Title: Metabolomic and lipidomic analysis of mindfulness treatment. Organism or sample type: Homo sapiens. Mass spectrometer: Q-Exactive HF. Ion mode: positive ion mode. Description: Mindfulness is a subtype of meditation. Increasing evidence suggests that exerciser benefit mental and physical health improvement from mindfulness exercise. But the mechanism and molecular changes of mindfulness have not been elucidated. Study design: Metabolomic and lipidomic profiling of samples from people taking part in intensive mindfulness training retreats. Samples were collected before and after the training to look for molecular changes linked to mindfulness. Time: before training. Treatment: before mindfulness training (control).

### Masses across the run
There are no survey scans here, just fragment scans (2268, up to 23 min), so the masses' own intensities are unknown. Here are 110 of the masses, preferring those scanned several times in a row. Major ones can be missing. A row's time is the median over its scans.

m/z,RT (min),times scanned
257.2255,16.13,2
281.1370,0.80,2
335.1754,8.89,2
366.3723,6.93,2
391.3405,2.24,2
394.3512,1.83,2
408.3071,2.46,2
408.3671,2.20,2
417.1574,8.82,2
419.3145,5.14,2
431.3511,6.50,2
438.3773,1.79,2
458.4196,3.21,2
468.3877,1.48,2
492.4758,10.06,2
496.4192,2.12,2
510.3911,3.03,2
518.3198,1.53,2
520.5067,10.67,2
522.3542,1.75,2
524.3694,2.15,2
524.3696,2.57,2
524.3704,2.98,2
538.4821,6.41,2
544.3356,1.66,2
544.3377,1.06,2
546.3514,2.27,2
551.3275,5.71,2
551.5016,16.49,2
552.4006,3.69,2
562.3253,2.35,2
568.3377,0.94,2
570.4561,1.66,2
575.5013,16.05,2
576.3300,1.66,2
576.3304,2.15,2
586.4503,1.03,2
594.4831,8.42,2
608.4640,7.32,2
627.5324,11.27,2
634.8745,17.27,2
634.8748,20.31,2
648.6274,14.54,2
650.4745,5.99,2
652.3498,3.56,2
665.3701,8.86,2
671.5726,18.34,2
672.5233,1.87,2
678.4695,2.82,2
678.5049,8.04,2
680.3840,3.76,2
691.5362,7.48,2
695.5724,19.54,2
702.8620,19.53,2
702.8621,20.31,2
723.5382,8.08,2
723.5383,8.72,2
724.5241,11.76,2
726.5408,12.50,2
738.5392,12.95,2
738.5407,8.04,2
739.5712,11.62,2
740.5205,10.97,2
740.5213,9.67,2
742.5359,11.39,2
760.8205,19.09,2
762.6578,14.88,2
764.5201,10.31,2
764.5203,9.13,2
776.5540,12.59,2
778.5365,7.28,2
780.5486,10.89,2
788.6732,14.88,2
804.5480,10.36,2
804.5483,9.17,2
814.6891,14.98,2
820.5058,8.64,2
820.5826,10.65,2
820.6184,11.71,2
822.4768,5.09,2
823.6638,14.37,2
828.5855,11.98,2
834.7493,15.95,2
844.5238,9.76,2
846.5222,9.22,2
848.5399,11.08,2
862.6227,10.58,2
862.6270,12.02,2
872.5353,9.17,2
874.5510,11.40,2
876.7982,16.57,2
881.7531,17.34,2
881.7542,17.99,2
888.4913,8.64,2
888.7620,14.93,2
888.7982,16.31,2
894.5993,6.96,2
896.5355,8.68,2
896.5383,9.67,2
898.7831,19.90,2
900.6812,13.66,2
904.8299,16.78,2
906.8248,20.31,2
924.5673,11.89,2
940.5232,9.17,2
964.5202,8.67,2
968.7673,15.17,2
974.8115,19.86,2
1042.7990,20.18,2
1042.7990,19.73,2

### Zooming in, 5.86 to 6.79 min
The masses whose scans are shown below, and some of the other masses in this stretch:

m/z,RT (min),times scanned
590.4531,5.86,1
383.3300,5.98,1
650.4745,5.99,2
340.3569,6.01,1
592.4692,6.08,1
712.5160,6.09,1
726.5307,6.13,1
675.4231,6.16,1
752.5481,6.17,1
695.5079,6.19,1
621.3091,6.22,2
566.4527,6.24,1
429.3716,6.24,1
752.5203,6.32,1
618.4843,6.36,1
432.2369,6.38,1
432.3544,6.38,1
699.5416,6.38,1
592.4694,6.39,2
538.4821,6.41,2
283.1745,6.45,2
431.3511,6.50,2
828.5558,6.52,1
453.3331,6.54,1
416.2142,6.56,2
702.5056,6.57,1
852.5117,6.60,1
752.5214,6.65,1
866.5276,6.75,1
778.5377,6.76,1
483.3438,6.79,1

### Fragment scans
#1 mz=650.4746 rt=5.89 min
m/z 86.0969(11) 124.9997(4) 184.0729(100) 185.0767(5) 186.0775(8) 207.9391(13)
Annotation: phosphatidylcholine; PC 26:0; C34H68NO8P; [M+H]+. Only the total of carbons and double bonds is known.
Annotated peaks:
- 86.0969 C5H12N+
- 124.9997 C2H6O4P+
- 184.0729 C5H15NO4P+

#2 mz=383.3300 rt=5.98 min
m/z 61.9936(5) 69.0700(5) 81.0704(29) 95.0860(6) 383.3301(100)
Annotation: Ion formula C27H43O+; adduct and structure open. Confidence 0.97. Likely class: Steroids and steroid derivatives.
Structure candidates for C27H42O [M+H]+, most likely first:
- 0.33 3,5-cholestadien-7-one, CC(C)CCCC(C)C1CCC2C3C(=O)C=C4C=CCCC4(C)C3CCC12C
- 0.21 CC(C)CCCC(C)C1CCC2C3C(C=O)=C4C=CCCC4(C)C3CCC12C
- 0.09 CC(C)CCCC(C)C1CCC2C3CC(=O)C4=CC=CCC4(C)C3CCC12C
- 0.37 other
Annotated peaks:
- 69.0700 C5H9+
- 81.0704 C6H9+
- 95.0860 C7H11+
- 383.3301 precursor

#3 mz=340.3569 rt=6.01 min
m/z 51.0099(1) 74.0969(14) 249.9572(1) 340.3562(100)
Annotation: Ion formula C22H46NO+; adduct and structure open. Confidence 0.95.
Structure candidates for C22H45NO [M+H]+, most likely first:
- 0.12 N,N-diethyloctadecanamide, CCCCCCCCCCCCCCCCCC(=O)N(CC)CC
- 0.88 other
Annotated peaks:
- 74.0969 C4H12N+
- 340.3562 precursor

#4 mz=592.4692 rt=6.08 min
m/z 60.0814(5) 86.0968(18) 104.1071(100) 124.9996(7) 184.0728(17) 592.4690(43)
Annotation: Lipid LPC O-24:1 (C32H66NO6P, [M+H]+); chains and positions are not fixed. Confidence 0.95.
Annotated peaks:
- 60.0814 C3H10N+
- 86.0968 C5H12N+
- 104.1071 C5H14NO+
- 124.9996 C2H6O4P+
- 184.0728 C5H15NO4P+
- 592.4690 precursor

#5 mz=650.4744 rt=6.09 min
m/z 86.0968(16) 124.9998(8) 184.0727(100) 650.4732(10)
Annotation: PC 26:0, C34H68NO8P, [M+H]+; phosphatidylcholine by its class-specific fragments. Only the total of carbons and double bonds is known.
Annotated peaks:
- 86.0968 C5H12N+
- 124.9998 C2H6O4P+
- 184.0727 C5H15NO4P+
- 650.4732 precursor

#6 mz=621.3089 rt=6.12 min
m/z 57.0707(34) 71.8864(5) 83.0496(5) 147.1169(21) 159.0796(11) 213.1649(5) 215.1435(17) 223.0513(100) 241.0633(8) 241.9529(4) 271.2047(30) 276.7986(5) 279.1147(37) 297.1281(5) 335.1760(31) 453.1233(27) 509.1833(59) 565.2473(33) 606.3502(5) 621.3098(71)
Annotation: Ion C33H51O7P2+, likely [M+H]+ of C33H50O7P2; structure open. Confidence 0.96.
Annotated peaks:
- 57.0707 C4H9+
- 83.0496 C5H7O+
- 147.1169 C11H15+
- 213.1649 C16H21+
- 215.1435 C15H19O+
- 223.0513 C11H12O3P+
- 241.0633 C11H14O4P+
- 279.1147 C15H20O3P+
- 297.1281 C22H17O+
- 453.1233 C21H27O7P2+
- 565.2473 C29H43O7P2+ (loss of C4H8)
- 621.3098 precursor

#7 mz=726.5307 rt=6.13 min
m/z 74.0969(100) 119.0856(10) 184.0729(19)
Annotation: Ranked ion formulas (unconfirmed): C44H72NO7+, score 0.09. Small ions: 119.0856 C9H11+, 74.0969 C4H12N+.

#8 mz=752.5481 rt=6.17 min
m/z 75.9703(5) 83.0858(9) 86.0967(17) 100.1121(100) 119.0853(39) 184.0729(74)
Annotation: Small ions: 119.0853 C9H11+, 100.1121 C6H14N+, 86.0967 C5H12N+, 83.0858 C6H11+.

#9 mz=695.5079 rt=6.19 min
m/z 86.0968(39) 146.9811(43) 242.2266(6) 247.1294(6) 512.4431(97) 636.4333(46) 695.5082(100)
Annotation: Ion C37H73N2NaO6P+, likely [M+Na]+ of C37H73N2O6P; structure open. Confidence 0.98. Likely class: Sphingolipids.
Annotated peaks:
- 86.0968 C5H12N+
- 512.4431 C32H59NNaO2+
- 695.5082 precursor

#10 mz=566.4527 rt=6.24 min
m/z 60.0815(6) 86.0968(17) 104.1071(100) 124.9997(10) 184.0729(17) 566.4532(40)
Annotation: Ion formula C30H65NO6P+; adduct and structure open. Confidence 1.00.
Annotated peaks:
- 60.0815 C3H10N+
- 86.0968 C5H12N+
- 104.1071 C5H14NO+
- 124.9997 C2H6O4P+
- 184.0729 C5H15NO4P+
- 566.4532 precursor

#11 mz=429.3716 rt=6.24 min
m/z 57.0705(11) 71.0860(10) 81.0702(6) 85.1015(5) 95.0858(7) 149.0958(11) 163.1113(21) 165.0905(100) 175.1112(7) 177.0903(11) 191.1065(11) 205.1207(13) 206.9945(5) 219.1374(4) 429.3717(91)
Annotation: Ion formula C29H49O2+; adduct and structure open. Confidence 0.99. Likely class: Prenol lipids.
Structure candidates, most likely first:
- 0.12 Cc1c(C)c2c(c(C)c1O)C=CC(C)(CCCC(C)CCCC(C)CCCC(C)C)O2 as [M+H]+
- 0.09 Tocopherylquinone, CC1=C(C)C(=O)C(CCC(C)(O)CCCC(C)CCCC(C)CCCC(C)C)=C(C)C1=O as [M+H-H2O]+
- 0.04 Cc1c(C)c2c(c(C)c1O)CCC(C)(CCCC(C)CCCC(C)CCCC(C)(C)O)O2 as [M+H-H2O]+
- 0.03 13-hydroxy-alpha-tocopherol, Cc1c(C)c2c(c(C)c1O)CCC(C)(CCCC(C)CCCC(C)CCCC(C)CO)O2 as [M+H-H2O]+
- 0.72 other
Annotated peaks:
- 57.0705 C4H9+
- 71.0860 C5H11+
- 81.0702 C6H9+
- 85.1015 C6H13+
- 95.0858 C7H11+
- 149.0958 C10H13O+
- 163.1113 C11H15O+
- 165.0905 C10H13O2+
- 175.1112 C12H15O+
- 177.0903 C11H13O2+
- 191.1065 C12H15O2+
- 219.1374 C14H19O2+
- 429.3717 precursor

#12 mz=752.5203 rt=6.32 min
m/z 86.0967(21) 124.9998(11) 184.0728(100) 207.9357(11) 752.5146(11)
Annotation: PC 34:5, C42H74NO8P, [M+H]+; phosphatidylcholine by its class-specific fragments.
Annotated peaks:
- 86.0967 C5H12N+
- 124.9998 C2H6O4P+
- 184.0728 C5H15NO4P+
- 752.5146 precursor

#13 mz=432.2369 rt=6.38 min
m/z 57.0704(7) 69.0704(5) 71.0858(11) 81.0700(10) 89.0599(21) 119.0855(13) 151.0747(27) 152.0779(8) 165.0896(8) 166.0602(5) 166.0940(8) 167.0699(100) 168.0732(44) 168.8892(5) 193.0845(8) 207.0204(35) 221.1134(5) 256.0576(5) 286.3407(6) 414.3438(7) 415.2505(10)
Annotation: Tentative composition C24H34NO6+. Confidence 0.70.
Annotated peaks:
- 57.0704 C4H9+
- 69.0704 C5H9+
- 71.0858 C5H11+
- 81.0700 C6H9+
- 119.0855 C9H11+
- 151.0747 C9H11O2+
- 167.0699 C9H11O3+

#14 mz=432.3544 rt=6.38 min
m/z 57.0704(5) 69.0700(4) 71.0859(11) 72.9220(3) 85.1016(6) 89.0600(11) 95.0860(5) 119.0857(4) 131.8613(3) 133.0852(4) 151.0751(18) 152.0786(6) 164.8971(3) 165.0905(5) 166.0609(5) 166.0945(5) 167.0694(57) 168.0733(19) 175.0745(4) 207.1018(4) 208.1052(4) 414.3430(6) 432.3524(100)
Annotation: Ion formula C28H47O3+; adduct and structure open. What was isolated is the M+1 isotope of that ion.

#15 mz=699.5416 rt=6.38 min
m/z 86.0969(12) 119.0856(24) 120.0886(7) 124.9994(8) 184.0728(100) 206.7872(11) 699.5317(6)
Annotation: sphingomyelin; SM 34:3;O2; C39H75N2O6P; [M+H]+. Sum composition; the individual chains are not resolved.
Annotated peaks:
- 86.0969 C5H12N+
- 119.0856 C9H11+
- 124.9994 C2H6O4P+
- 184.0728 C5H15NO4P+

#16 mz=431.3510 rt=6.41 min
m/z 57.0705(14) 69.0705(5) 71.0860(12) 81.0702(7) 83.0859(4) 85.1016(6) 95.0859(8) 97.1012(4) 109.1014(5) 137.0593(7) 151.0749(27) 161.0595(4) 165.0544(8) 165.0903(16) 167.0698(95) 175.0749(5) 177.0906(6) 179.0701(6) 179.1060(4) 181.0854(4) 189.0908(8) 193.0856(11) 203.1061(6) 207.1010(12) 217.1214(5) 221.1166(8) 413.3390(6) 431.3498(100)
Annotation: Ion formula C28H47O3+; adduct and structure open. Confidence 0.99. Likely class: Prenol lipids.
Annotated peaks:
- 57.0705 C4H9+
- 69.0705 C5H9+
- 71.0860 C5H11+
- 81.0702 C6H9+
- 83.0859 C6H11+
- 85.1016 C6H13+
- 95.0859 C7H11+
- 97.1012 C7H13+
- 109.1014 C8H13+
- 137.0593 C8H9O2+
- 151.0749 C9H11O2+
- 161.0595 C10H9O2+
- 165.0544 C9H9O3+
- 165.0903 C10H13O2+
- 167.0698 C9H11O3+
- 175.0749 C11H11O2+
- 177.0906 C11H13O2+
- 179.0701 C10H11O3+
- 179.1060 C11H15O2+
- 181.0854 C10H13O3+
- 189.0908 C12H13O2+
- 193.0856 C11H13O3+
- 203.1061 C13H15O2+
- 207.1010 C12H15O3+
- 221.1166 C13H17O3+
- 431.3498 precursor

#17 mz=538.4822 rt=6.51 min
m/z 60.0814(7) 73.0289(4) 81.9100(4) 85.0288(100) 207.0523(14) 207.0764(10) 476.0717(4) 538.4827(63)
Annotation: Ion formula C33H64NO4+; adduct and structure open. Confidence 0.99. Likely class: Fatty Acyls.
Annotated peaks:
- 60.0814 C3H10N+
- 73.0289 C3H5O2+
- 85.0288 C4H5O2+
- 538.4827 precursor

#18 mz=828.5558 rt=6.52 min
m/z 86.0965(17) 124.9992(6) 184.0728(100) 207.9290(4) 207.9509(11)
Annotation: Probably PC 40:9, C48H78NO8P, as [M+H]+. Confidence 0.87.
Annotated peaks:
- 86.0965 C5H12N+
- 124.9992 C2H6O4P+
- 184.0728 C5H15NO4P+

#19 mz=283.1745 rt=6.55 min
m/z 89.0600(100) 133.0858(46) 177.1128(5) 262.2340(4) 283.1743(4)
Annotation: [M+H]+ of C12H26O7: Hexaethylene glycol, OCCOCCOCCOCCOCCOCCO, or an isomer much like it. Confidence 0.94. Likely class: Organooxygen compounds.
Structure candidates for C12H26O7 [M+H]+, most likely first:
- 0.47 Hexaethylene glycol, OCCOCCOCCOCCOCCOCCO
- 0.53 other
Annotated peaks:
- 89.0600 C4H9O2+
- 133.0858 C6H13O3+
- 177.1128 C8H17O4+
- 283.1743 precursor

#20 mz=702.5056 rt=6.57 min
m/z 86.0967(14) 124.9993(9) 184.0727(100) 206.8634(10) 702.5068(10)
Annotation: Lipid: PC 30:2 (C38H72NO8P, [M+H]+). Only the total of carbons and double bonds is known.
Annotated peaks:
- 86.0967 C5H12N+
- 124.9993 C2H6O4P+
- 184.0727 C5H15NO4P+
- 702.5068 precursor

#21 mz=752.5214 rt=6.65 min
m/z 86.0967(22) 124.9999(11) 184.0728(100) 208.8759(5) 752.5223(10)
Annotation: Level 3: PC 34:5 | C42H74NO8P | [M+H]+. Sum composition; the individual chains are not resolved.
Annotated peaks:
- 86.0967 C5H12N+
- 124.9999 C2H6O4P+
- 184.0728 C5H15NO4P+
- 752.5223 precursor

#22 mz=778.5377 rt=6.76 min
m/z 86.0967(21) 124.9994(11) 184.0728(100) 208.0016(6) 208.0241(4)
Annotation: Lipid: PC 36:6 (C44H76NO8P, [M+H]+).
Annotated peaks:
- 86.0967 C5H12N+
- 124.9994 C2H6O4P+
- 184.0728 C5H15NO4P+
- 208.0016 C5H7NO6P+
- 208.0241 C9H6NO5+

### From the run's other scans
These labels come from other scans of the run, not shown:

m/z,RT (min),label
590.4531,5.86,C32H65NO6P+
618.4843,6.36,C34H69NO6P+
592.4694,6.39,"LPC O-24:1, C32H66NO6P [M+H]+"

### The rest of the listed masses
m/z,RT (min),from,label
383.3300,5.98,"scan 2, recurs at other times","C27H43O+ (perhaps background, or a peak's tail)"
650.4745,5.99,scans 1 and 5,"PC 26:0, C34H68NO8P [M+H]+"
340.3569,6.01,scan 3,C22H46NO+
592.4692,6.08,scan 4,"LPC O-24:1, C32H66NO6P [M+H]+"
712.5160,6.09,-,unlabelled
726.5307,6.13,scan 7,unlabelled
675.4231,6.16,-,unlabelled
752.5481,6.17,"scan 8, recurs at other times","unlabelled (perhaps background, or a peak's tail)"
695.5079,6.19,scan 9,probably C37H73N2O6P [M+Na]+
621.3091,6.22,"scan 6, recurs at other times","probably C33H50O7P2 [M+H]+ (perhaps background, or a peak's tail)"
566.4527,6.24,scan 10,C30H65NO6P+
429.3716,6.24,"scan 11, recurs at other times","C29H49O2+ (perhaps background, or a peak's tail)"
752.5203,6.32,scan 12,"PC 34:5, C42H74NO8P [M+H]+"
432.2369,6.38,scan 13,tentatively C24H34NO6+
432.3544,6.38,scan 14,perhaps an isotope peak of C28H47O3+
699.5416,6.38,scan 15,"SM 34:3;O2, C39H75N2O6P [M+H]+"
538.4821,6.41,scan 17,C33H64NO4+
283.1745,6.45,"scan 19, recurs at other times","Hexaethylene glycol or an isomer, C12H26O7 [M+H]+, usually a lab contaminant (perhaps background, or a peak's tail)"
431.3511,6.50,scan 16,C28H47O3+
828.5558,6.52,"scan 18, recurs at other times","likely PC 40:9, C48H78NO8P [M+H]+ (perhaps background, or a peak's tail)"
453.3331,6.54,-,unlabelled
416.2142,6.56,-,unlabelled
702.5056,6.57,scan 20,"PC 30:2, C38H72NO8P [M+H]+"
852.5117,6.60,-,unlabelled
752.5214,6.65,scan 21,"PC 34:5, C42H74NO8P [M+H]+"
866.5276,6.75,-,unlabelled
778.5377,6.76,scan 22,"PC 36:6, C44H76NO8P [M+H]+"
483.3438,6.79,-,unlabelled